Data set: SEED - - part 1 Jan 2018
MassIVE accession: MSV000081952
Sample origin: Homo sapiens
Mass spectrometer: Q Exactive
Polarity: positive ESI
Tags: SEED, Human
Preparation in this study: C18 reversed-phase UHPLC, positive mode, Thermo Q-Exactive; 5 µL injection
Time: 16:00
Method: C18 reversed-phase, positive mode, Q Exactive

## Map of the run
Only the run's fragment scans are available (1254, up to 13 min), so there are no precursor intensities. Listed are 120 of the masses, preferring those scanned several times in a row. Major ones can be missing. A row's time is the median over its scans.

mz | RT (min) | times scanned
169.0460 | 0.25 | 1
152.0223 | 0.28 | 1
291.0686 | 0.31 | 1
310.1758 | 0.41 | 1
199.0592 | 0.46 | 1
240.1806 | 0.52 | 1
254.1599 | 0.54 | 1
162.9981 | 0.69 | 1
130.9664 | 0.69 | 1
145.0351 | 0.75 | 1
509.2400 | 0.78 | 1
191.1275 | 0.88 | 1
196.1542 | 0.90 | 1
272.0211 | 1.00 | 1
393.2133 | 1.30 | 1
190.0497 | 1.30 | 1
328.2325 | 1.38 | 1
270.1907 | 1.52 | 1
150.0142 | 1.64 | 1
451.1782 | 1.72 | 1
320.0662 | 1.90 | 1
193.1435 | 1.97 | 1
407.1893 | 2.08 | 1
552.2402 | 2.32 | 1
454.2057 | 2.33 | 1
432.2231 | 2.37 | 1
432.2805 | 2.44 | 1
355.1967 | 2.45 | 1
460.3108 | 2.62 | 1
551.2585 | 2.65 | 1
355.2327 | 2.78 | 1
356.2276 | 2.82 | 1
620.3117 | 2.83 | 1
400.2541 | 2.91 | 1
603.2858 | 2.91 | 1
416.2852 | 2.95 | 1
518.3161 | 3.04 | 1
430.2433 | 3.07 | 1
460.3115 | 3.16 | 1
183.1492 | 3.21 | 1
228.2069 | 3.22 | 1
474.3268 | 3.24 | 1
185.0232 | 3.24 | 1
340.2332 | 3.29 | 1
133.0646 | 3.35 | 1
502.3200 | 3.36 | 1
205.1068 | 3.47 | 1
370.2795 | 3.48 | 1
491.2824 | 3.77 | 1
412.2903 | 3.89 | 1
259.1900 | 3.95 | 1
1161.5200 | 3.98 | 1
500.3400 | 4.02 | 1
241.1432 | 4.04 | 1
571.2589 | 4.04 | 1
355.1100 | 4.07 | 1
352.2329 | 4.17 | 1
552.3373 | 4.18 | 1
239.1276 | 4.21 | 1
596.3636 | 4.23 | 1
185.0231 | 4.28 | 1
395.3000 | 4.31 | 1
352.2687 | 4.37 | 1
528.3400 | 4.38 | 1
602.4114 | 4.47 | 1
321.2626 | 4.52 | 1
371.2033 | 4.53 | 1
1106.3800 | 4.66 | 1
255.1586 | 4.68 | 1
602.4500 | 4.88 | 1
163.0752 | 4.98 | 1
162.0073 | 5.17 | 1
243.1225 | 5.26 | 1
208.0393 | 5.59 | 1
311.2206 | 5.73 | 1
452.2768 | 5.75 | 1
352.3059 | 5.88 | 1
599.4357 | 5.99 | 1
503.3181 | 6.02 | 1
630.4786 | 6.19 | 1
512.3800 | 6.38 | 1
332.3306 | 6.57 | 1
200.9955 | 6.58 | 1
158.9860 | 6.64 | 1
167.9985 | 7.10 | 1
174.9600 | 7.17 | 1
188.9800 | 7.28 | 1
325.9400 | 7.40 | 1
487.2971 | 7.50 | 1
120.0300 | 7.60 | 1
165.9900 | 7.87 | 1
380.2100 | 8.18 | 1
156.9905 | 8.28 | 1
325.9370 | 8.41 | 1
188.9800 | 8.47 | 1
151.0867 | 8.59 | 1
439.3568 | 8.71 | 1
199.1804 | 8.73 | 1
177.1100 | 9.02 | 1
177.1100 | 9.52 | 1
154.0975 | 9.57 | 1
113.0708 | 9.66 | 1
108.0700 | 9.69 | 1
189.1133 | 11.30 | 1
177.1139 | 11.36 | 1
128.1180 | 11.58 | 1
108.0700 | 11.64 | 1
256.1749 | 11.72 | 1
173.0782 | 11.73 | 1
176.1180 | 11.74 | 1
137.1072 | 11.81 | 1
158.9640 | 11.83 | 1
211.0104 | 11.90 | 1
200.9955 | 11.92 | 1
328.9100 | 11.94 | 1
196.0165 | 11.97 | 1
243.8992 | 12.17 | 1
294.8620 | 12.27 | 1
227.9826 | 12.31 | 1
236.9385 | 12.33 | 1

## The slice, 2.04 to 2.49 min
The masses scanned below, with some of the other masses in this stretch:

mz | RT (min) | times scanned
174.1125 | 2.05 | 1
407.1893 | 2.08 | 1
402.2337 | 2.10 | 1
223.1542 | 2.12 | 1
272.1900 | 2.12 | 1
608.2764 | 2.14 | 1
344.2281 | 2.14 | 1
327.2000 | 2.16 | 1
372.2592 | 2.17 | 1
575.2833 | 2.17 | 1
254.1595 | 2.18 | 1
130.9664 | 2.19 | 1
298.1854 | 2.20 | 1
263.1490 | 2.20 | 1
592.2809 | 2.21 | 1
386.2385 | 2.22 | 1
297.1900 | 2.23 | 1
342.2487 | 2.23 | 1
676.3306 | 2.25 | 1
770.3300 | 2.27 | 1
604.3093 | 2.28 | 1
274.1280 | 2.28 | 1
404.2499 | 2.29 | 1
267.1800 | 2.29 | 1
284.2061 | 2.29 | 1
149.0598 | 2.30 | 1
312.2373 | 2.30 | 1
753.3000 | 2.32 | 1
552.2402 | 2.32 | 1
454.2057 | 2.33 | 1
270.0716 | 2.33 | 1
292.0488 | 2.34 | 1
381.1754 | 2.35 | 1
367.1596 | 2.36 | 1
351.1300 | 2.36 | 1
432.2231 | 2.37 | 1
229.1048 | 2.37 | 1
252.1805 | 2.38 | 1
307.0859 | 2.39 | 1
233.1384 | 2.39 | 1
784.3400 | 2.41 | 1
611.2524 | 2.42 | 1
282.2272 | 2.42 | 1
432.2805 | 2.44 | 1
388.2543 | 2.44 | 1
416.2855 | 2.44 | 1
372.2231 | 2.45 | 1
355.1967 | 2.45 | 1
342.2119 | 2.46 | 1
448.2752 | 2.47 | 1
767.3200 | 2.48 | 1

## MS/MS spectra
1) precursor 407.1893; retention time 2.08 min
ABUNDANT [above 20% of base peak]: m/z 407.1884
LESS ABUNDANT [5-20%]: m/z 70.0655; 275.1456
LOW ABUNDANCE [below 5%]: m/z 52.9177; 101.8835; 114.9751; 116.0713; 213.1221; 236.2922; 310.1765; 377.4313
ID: Low-mass fragments fit 116.0713 C5H10NO2+, 70.0655 C4H8N+. No formula scored well. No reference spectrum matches.

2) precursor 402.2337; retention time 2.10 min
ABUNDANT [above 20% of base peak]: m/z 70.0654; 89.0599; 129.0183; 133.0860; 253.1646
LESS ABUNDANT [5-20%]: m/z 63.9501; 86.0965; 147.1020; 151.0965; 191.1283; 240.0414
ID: C17H32N5O6+; most likely C17H31N5O6 as [M+H]+. No structure assigned. A better scan would help confirm this.
Peak assignments: 70.0654 C4H8N+ | 86.0965 C5H12N+ | 89.0599 C4H9O2+ | 129.0183 C5H5O4+ | 133.0860 C6H13O3+ | 147.1020 C7H15O3+ | 151.0965 C6H15O4+ | 253.1646 C11H25O6+

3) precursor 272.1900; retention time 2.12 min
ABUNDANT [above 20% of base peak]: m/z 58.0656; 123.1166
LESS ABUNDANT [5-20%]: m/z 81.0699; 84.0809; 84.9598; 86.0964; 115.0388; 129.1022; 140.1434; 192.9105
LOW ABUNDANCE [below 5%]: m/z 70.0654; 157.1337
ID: Low-mass fragments fit 140.1434 C9H18N+, 123.1166 C9H15+, 86.0964 C5H12N+, 84.0809 C5H10N+, 81.0699 C6H9+, 58.0656 C3H8N+. No formula scored well. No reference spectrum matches.

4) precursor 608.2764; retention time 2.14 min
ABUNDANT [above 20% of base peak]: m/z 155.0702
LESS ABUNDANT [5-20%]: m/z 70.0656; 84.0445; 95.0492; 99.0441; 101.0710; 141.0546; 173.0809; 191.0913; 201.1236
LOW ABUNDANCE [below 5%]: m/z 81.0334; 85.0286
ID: Low-mass fragments fit 155.0702 C8H11O3+, 141.0546 C7H9O3+, 101.0710 C4H9N2O+, 99.0441 C5H7O2+, 95.0492 C6H7O+, 84.0445 C4H6NO+, 70.0656 C4H8N+. Ranked ion formulas (unconfirmed): C24H42N5O13+ 0.10. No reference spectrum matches.

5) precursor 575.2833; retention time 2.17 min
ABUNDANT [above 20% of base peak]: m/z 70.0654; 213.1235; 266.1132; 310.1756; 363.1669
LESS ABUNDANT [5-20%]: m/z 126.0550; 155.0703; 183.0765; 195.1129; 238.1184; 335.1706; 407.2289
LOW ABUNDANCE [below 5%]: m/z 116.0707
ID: C27H39N6O8+; most likely C27H38N6O8 as [M+H]+. No structure assigned.
Peak assignments: 70.0654 C4H8N+ | 116.0707 C5H10NO2+ | 126.0550 C6H8NO2+ | 155.0703 C8H11O3+ | 183.0765 C8H11N2O3+ | 195.1129 C10H15N2O2+ | 213.1235 C10H17N2O3+ | 238.1184 C11H16N3O3+ | 266.1132 C12H16N3O4+ | 310.1756 C15H24N3O4+ | 363.1669 C17H23N4O5+ | 407.2289 C20H31N4O5+
Ranked candidates for C27H38N6O8 [M+H]+: O=C1CCC(C(=O)NCC(=O)N2CCCC2C(=O)N2CCCC2C(=O)N2CCCC2C(=O)N2CCCC2C(=O)O)N1 (in silico) 0.19 | other 0.81

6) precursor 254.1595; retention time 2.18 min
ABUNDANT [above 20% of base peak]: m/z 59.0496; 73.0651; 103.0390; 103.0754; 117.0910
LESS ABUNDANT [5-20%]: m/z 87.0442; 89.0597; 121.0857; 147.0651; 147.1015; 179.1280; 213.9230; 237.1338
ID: C10H24NO6+; most likely C10H20O6 as [M+NH4]+. No structure assigned.
Peak assignments: 59.0496 C3H7O+ | 73.0651 C4H9O+ | 87.0442 C4H7O2+ | 89.0597 C4H9O2+ | 103.0390 C4H7O3+ | 103.0754 C5H11O2+ | 117.0910 C6H13O2+ | 121.0857 C5H13O3+ | 147.1015 C7H15O3+ | 179.1280 C8H19O4+ (loss of C2H5NO2) | 237.1338 C10H21O6+ (loss of NH3)

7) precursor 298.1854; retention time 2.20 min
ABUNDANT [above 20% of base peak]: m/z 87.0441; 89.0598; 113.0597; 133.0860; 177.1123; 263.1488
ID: C12H28NO7+; most likely C12H24O7 as [M+NH4]+. No structure assigned. Class: Organooxygen compounds.
Peak assignments: 87.0441 C4H7O2+ | 89.0598 C4H9O2+ | 113.0597 C6H9O2+ | 133.0860 C6H13O3+ | 177.1123 C8H17O4+ | 263.1488 C12H23O6+ (loss of H2O + NH3)
Ranked candidates for C12H24O7 [M+NH4]+: O=CCOCCOCCOCCOCCOCCO 0.15 | 1,4,7,10,13,16-hexaoxacyclooctadecan-2-ol, OC1COCCOCCOCCOCCOCCO1 0.08 | 1,4,7,10,13-pentaoxacycloheptadecane-15,16-diol, OC1COCCOCCOCCOCCOCC1O 0.07 | O=C(CCCO)OCCOCCOCCOCCO (in silico) 0.06 | other 0.64

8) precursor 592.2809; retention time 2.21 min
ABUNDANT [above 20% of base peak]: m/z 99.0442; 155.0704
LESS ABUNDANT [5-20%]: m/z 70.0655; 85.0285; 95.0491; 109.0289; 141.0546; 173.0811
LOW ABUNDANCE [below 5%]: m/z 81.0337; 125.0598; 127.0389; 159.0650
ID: C23H46NO16+; most likely C23H42O16 as [M+NH4]+. No structure assigned. Class: Organooxygen compounds.
Peak assignments: 81.0337 C5H5O+ | 85.0285 C4H5O2+ | 95.0491 C6H7O+ | 99.0442 C5H7O2+ | 109.0289 C6H5O2+ | 125.0598 C7H9O2+ | 127.0389 C6H7O3+ | 141.0546 C7H9O3+ | 155.0704 C8H11O3+ | 159.0650 C7H11O4+ | 173.0811 C8H13O4+

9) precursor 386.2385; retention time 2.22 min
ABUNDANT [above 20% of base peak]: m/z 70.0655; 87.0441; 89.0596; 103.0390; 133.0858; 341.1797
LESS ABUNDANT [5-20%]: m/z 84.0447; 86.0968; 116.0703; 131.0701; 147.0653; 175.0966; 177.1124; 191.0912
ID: Composition C16H36NO9+; not identified further.
Peak assignments: 87.0441 C4H7O2+ | 89.0596 C4H9O2+ | 103.0390 C4H7O3+ | 131.0701 C6H11O3+ | 133.0858 C6H13O3+ | 147.0653 C6H11O4+ | 175.0966 C8H15O4+ | 177.1124 C8H17O4+ | 191.0912 C8H15O5+ | 341.1797 C14H29O9+ (loss of C2H7N)

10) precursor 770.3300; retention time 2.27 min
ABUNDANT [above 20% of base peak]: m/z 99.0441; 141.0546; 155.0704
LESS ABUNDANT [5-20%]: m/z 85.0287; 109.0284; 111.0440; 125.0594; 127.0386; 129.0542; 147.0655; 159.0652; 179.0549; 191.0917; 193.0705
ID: Low-mass fragments fit 155.0704 C8H11O3+, 141.0546 C7H9O3+, 111.0440 C6H7O2+, 109.0284 C6H5O2+, 99.0441 C5H7O2+, 85.0287 C4H5O2+. No formula scored well. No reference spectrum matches.

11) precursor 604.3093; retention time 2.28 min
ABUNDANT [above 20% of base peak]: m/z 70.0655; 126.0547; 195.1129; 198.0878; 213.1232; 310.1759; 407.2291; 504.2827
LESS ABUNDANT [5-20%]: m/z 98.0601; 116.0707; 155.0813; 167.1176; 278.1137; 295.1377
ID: Low-mass fragments fit 155.0813 C7H11N2O2+, 126.0547 C6H8NO2+, 116.0707 C5H10NO2+, 98.0601 C5H8NO+, 70.0655 C4H8N+. No formula scored well. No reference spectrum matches.

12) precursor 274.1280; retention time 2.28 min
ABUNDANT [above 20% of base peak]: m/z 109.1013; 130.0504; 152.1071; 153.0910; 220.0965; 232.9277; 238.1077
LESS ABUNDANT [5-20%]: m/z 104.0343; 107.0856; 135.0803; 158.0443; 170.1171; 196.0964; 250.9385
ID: Best ion formula, uncertain: C12H20NO6+.
Peak assignments: 104.0343 C3H6NO3+ | 107.0856 C8H11+ | 109.1013 C8H13+ | 130.0504 C5H8NO3+ | 135.0803 C9H11O+ | 152.1071 C9H14NO+ | 153.0910 C9H13O2+ | 158.0443 C6H8NO4+ | 170.1171 C9H16NO2+ | 196.0964 C10H14NO3+ (loss of C2H6O3) | 220.0965 C12H14NO3+ (loss of 3 H2O) | 238.1077 C12H16NO4+ (loss of 2 H2O)
Ranked candidates: Mycosporine-GABA, COC1=C(NCCCC(=O)O)CC(O)(CO)CC1=O as [M+H]+ 0.17 | CC12CCC(C(=O)OCC(=O)O)(OC1=O)C2(C)C as [M+NH4]+ 0.06 | other 0.77

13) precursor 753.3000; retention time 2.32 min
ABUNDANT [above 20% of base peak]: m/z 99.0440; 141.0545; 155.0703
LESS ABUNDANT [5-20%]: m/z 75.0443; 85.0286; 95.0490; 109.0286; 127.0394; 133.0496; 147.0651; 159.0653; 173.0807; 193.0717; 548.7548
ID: Low-mass fragments fit 159.0653 C7H11O4+, 155.0703 C8H11O3+, 141.0545 C7H9O3+, 133.0496 C5H9O4+, 127.0394 C6H7O3+, 109.0286 C6H5O2+, 99.0440 C5H7O2+, 95.0490 C6H7O+, 85.0286 C4H5O2+, 75.0443 C3H7O2+. No formula scored well. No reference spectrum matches.

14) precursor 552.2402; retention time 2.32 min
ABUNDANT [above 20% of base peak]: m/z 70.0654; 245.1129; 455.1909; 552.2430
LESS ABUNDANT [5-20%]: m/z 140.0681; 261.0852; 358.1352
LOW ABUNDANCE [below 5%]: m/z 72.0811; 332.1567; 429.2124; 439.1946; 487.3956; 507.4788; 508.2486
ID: Low-mass fragments fit 72.0811 C4H10N+, 70.0654 C4H8N+. Ranked ion formulas (unconfirmed): C22H38N3O13+ 0.19. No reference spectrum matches.

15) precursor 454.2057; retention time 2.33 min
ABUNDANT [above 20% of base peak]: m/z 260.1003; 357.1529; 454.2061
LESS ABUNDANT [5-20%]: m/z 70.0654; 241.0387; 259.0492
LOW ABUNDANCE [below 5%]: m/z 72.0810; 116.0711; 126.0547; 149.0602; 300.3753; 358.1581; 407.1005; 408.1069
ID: C21H29N5NaO5+; most likely C21H29N5O5 as [M+Na]+. No structure assigned.
Peak assignments: 70.0654 C4H8N+ | 72.0810 C4H10N+ | 116.0711 C5H10NO2+ | 126.0547 C6H8NO2+ | 149.0602 C9H9O2+ | 260.1003 C11H15N3NaO3+ | 357.1529 C16H22N4NaO4+ (loss of C5H7NO) | 454.2061 precursor
Ranked candidates for C21H29N5O5 [M+Na]+: NC(=O)CNC(=O)C(Cc1ccc(O)cc1)NC(=O)C1CCCN1C(=O)C1CCCN1 (in silico) 0.15 | other 0.85

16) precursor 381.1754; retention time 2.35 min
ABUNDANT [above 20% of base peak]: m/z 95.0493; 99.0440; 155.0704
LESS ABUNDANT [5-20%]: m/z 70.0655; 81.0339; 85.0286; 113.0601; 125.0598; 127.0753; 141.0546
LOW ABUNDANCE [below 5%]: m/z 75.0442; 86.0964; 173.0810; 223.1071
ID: Low-mass fragments fit 155.0704 C8H11O3+, 141.0546 C7H9O3+, 127.0753 C7H11O2+, 125.0598 C7H9O2+, 113.0601 C6H9O2+, 99.0440 C5H7O2+, 95.0493 C6H7O+, 85.0286 C4H5O2+, 81.0339 C5H5O+, 70.0655 C4H8N+. No formula scored well. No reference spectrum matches.

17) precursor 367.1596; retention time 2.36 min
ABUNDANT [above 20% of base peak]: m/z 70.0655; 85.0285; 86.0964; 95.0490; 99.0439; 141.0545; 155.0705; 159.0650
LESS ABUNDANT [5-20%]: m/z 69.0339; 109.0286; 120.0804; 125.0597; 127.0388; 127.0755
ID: Low-mass fragments fit 155.0705 C8H11O3+, 141.0545 C7H9O3+, 127.0755 C7H11O2+, 127.0388 C6H7O3+, 125.0597 C7H9O2+, 120.0804 C8H10N+, 109.0286 C6H5O2+, 99.0439 C5H7O2+, 95.0490 C6H7O+, 86.0964 C5H12N+, 85.0285 C4H5O2+, 70.0655 C4H8N+, 69.0339 C4H5O+. No formula scored well. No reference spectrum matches.

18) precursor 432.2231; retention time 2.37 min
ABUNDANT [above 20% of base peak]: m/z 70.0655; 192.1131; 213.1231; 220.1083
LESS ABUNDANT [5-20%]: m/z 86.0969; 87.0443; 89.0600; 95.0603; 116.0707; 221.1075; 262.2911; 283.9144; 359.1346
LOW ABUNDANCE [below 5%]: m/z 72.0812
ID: Elutes with scan 15, and together they fit one molecule, C21H29N5O5, as [M+Na]+ there and [M+H]+ here. So this ion is probably C21H30N5O5+.
Peak assignments: 70.0655 C4H8N+ | 72.0812 C4H10N+ | 86.0969 C5H12N+ | 87.0443 C4H7O2+ | 95.0603 C5H7N2+ | 116.0707 C5H10NO2+ | 192.1131 C10H14N3O+ | 213.1231 C10H17N2O3+ | 220.1083 C11H14N3O2+ | 221.1075 C15H13N2+ | 359.1346 C17H19N4O5+ (loss of C4H11N)

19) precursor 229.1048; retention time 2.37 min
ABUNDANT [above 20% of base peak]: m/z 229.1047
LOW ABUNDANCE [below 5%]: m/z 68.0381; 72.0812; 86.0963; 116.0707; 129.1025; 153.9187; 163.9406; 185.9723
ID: Low-mass fragments fit 86.0963 C5H12N+, 72.0812 C4H10N+. No formula scored well. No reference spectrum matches.

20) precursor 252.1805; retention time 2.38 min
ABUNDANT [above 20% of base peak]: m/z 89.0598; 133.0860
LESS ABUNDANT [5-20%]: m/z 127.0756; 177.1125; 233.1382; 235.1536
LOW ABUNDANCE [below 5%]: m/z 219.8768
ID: Composition C11H26NO5+; not identified further.
Peak assignments: 89.0598 C4H9O2+ | 127.0756 C7H11O2+ | 133.0860 C6H13O3+ | 177.1125 C8H17O4+ (loss of C3H9NO) | 235.1536 C11H23O5+ (loss of NH3)

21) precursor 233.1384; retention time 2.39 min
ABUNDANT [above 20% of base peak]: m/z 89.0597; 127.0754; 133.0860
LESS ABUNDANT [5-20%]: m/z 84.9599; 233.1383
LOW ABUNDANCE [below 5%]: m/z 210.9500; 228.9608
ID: C11H21O5+; most likely C11H20O5 as [M+H]+. No structure assigned.
Peak assignments: 89.0597 C4H9O2+ | 127.0754 C7H11O2+ | 133.0860 C6H13O3+ | 233.1383 precursor
Ranked candidates for C11H20O5 [M+H]+: 2-[2-[2-(2-prop-2-ynoxyethoxy)ethoxy]ethoxy]ethanol, C#CCOCCOCCOCCOCCO 0.21 | 2-[2-(2-hydroxyethoxy)ethoxy]ethyl 2-methylbut-2-enoate, CC=C(C)C(=O)OCCOCCOCCO 0.03 | 2-[2-(2-hydroxyethoxy)ethoxy]ethyl 3-methylbut-2-enoate, CC(C)=CC(=O)OCCOCCOCCO 0.03 | other 0.73

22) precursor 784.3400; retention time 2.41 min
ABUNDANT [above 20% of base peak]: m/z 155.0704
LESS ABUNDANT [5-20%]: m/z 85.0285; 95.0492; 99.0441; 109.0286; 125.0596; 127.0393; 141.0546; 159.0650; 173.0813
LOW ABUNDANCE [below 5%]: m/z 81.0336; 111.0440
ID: Low-mass fragments fit 155.0704 C8H11O3+, 141.0546 C7H9O3+, 127.0393 C6H7O3+, 125.0596 C7H9O2+, 109.0286 C6H5O2+, 99.0441 C5H7O2+, 95.0492 C6H7O+, 85.0285 C4H5O2+. No formula scored well. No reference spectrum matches.

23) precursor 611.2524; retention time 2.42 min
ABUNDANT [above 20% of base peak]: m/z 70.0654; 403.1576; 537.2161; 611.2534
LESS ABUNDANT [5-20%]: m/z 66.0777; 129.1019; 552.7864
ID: Likely CC(NC(=O)CCC(=O)O)C(=O)NC(C)C(=O)N1CCCC1C(=O)NC(Cc1ccccc1)C(=O)SCc1ccccc1 or a close isomer (C31H38N4O7S, [M+H]+).
Peak assignments: 70.0654 C4H8N+ | 129.1019 C6H13N2O+ | 537.2161 C28H33N4O5S+ (loss of C3H6O2) | 611.2534 precursor

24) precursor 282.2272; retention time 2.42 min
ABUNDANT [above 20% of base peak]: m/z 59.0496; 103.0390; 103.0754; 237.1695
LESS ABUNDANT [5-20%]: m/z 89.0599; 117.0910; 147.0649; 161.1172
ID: Best ion formula, uncertain: C13H32NO5+.
Peak assignments: 59.0496 C3H7O+ | 89.0599 C4H9O2+ | 103.0390 C4H7O3+ | 103.0754 C5H11O2+ | 117.0910 C6H13O2+ | 147.0649 C6H11O4+ | 237.1695 C11H25O5+ (loss of C2H7N)

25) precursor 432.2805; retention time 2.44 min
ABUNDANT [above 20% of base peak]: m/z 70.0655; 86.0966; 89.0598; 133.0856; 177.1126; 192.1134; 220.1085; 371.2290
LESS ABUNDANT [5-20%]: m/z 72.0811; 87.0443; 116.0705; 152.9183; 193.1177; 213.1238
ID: Best ion formula, uncertain: C18H42NO10+. A better scan would help confirm this.
Peak assignments: 87.0443 C4H7O2+ | 89.0598 C4H9O2+ | 133.0856 C6H13O3+ | 177.1126 C8H17O4+ | 220.1085 C13H16O3+• | 371.2290 C16H35O9+ (loss of C2H7NO)

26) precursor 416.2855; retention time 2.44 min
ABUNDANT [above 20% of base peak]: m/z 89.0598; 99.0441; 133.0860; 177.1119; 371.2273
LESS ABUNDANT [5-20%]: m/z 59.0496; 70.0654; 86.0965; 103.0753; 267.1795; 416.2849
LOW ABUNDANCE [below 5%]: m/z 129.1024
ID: C18H42NO9+; most likely C18H38O9 as [M+NH4]+. No structure assigned.
Peak assignments: 59.0496 C3H7O+ | 89.0598 C4H9O2+ | 99.0441 C5H7O2+ | 103.0753 C5H11O2+ | 133.0860 C6H13O3+ | 177.1119 C8H17O4+ | 267.1795 C12H27O6+ | 371.2273 C16H35O9+ (loss of C2H7N) | 416.2849 precursor
Ranked candidates for C18H38O9 [M+NH4]+: 3,6,9,12,15,18,21,24-octaoxahexacosan-1-ol, CCOCCOCCOCCOCCOCCOCCOCCOCCO 0.41 | other 0.59

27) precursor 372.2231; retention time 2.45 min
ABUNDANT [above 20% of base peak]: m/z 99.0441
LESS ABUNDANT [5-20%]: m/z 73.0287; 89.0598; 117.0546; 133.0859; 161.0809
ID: C15H34NO9+; most likely C15H30O9 as [M+NH4]+. No structure assigned. Class: Carboxylic acids and derivatives.
Peak assignments: 73.0287 C3H5O2+ | 89.0598 C4H9O2+ | 99.0441 C5H7O2+ | 117.0546 C5H9O3+ | 133.0859 C6H13O3+ | 161.0809 C7H13O4+

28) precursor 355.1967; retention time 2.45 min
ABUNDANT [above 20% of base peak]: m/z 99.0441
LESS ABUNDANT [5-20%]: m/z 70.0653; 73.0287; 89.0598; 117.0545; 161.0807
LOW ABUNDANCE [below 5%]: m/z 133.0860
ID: Elutes with scan 27, and the two masses fit one molecule, C15H30O9, as [M+NH4]+ there and [M+H]+ here. So this ion is probably C15H31O9+.
Peak assignments: 73.0287 C3H5O2+ | 89.0598 C4H9O2+ | 99.0441 C5H7O2+ | 117.0545 C5H9O3+ | 133.0860 C6H13O3+ | 161.0807 C7H13O4+
Ranked candidates for C15H30O9 [M+H]+: O=C(O)CCOCCOCCOCCOCCOCCOCCO 0.45 | O=C(CCOCCOCCOCCO)OCCOCCOCCO (in silico) 0.04 | other 0.51

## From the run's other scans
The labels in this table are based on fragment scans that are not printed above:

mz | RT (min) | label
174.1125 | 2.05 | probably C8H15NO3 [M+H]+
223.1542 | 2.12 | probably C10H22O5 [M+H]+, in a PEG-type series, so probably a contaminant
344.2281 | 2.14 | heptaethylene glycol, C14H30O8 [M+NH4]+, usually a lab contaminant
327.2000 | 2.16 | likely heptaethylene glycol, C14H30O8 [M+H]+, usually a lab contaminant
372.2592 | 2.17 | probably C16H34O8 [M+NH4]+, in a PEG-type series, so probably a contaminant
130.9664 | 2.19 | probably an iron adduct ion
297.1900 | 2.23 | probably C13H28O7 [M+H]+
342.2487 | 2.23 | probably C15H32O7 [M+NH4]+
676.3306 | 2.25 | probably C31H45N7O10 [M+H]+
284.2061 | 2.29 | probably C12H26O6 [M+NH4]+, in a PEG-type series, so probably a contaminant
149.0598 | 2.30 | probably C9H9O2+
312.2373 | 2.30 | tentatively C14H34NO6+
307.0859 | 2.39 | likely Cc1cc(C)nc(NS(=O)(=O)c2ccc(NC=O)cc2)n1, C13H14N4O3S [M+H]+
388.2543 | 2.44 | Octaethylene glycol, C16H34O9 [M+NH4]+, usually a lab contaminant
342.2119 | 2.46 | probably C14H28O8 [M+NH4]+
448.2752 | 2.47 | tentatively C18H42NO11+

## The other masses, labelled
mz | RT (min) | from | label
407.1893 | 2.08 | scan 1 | unknown
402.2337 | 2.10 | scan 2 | probably C17H31N5O6 [M+H]+
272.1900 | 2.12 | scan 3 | unknown
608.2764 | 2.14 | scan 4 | unknown
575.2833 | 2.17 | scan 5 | probably C27H38N6O8 [M+H]+
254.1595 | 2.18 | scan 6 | probably C10H20O6 [M+NH4]+
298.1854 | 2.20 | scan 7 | probably C12H24O7 [M+NH4]+
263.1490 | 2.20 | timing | probably [M+H-H2O]+ of the molecule that gives 298.1854 (C12H24O7)
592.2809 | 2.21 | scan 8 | probably C23H42O16 [M+NH4]+
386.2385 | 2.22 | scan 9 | C16H36NO9+
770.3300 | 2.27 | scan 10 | unknown
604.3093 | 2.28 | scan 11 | unknown
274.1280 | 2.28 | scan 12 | tentatively C12H20NO6+
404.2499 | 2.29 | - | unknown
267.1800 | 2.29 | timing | probably [M+H]+ of the molecule that gives 284.2061 (C12H26O6), in a PEG-type series, so probably a contaminant
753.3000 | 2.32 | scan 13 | unknown
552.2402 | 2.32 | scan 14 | unknown
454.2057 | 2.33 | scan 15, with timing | probably [M+Na]+ of the molecule that gives 432.2231 (C21H29N5O5)
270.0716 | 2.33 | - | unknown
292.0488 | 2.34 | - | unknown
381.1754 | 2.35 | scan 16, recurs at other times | unknown (perhaps background, or a peak's tail)
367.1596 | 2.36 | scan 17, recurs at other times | unknown (perhaps background, or a peak's tail)
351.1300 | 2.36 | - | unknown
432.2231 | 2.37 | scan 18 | probably C21H29N5O5 [M+H]+
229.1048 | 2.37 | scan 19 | unknown
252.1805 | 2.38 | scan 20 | C11H26NO5+
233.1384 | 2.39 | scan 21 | probably C11H20O5 [M+H]+
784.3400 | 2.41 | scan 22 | unknown
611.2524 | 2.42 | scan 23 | likely CC(NC(=O)CCC(=O)O)C(=O)NC(C)C(=O)N1CCCC1C(=O)NC(Cc1ccccc1)C(=O)SCc1ccccc1 or an isomer, C31H38N4O7S [M+H]+
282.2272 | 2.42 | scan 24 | tentatively C13H32NO5+
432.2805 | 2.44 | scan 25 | tentatively C18H42NO10+
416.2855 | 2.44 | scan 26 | probably C18H38O9 [M+NH4]+, in a PEG-type series, so probably a contaminant
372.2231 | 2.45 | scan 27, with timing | probably [M+NH4]+ of the molecule that gives 355.1967 (C15H30O9)
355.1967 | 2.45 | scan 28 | probably C15H30O9 [M+H]+
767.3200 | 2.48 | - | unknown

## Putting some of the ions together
- At 2.20 min, 2 masses probably come from one molecule, C12H24O7: 298.1854 [M+NH4]+ and 263.1490 [M+H-H2O]+.
- At 2.29 min, 2 masses probably come from one molecule, C12H26O6, in a PEG-type series, so probably a contaminant: 284.2061 [M+NH4]+ and 267.1800 [M+H]+.
- At 2.37 min, 2 masses probably come from one molecule, C21H29N5O5: 432.2231 [M+H]+ and 454.2057 [M+Na]+.
- At 2.45 min, 2 masses probably come from one molecule, C15H30O9: 355.1967 [M+H]+ and 372.2231 [M+NH4]+.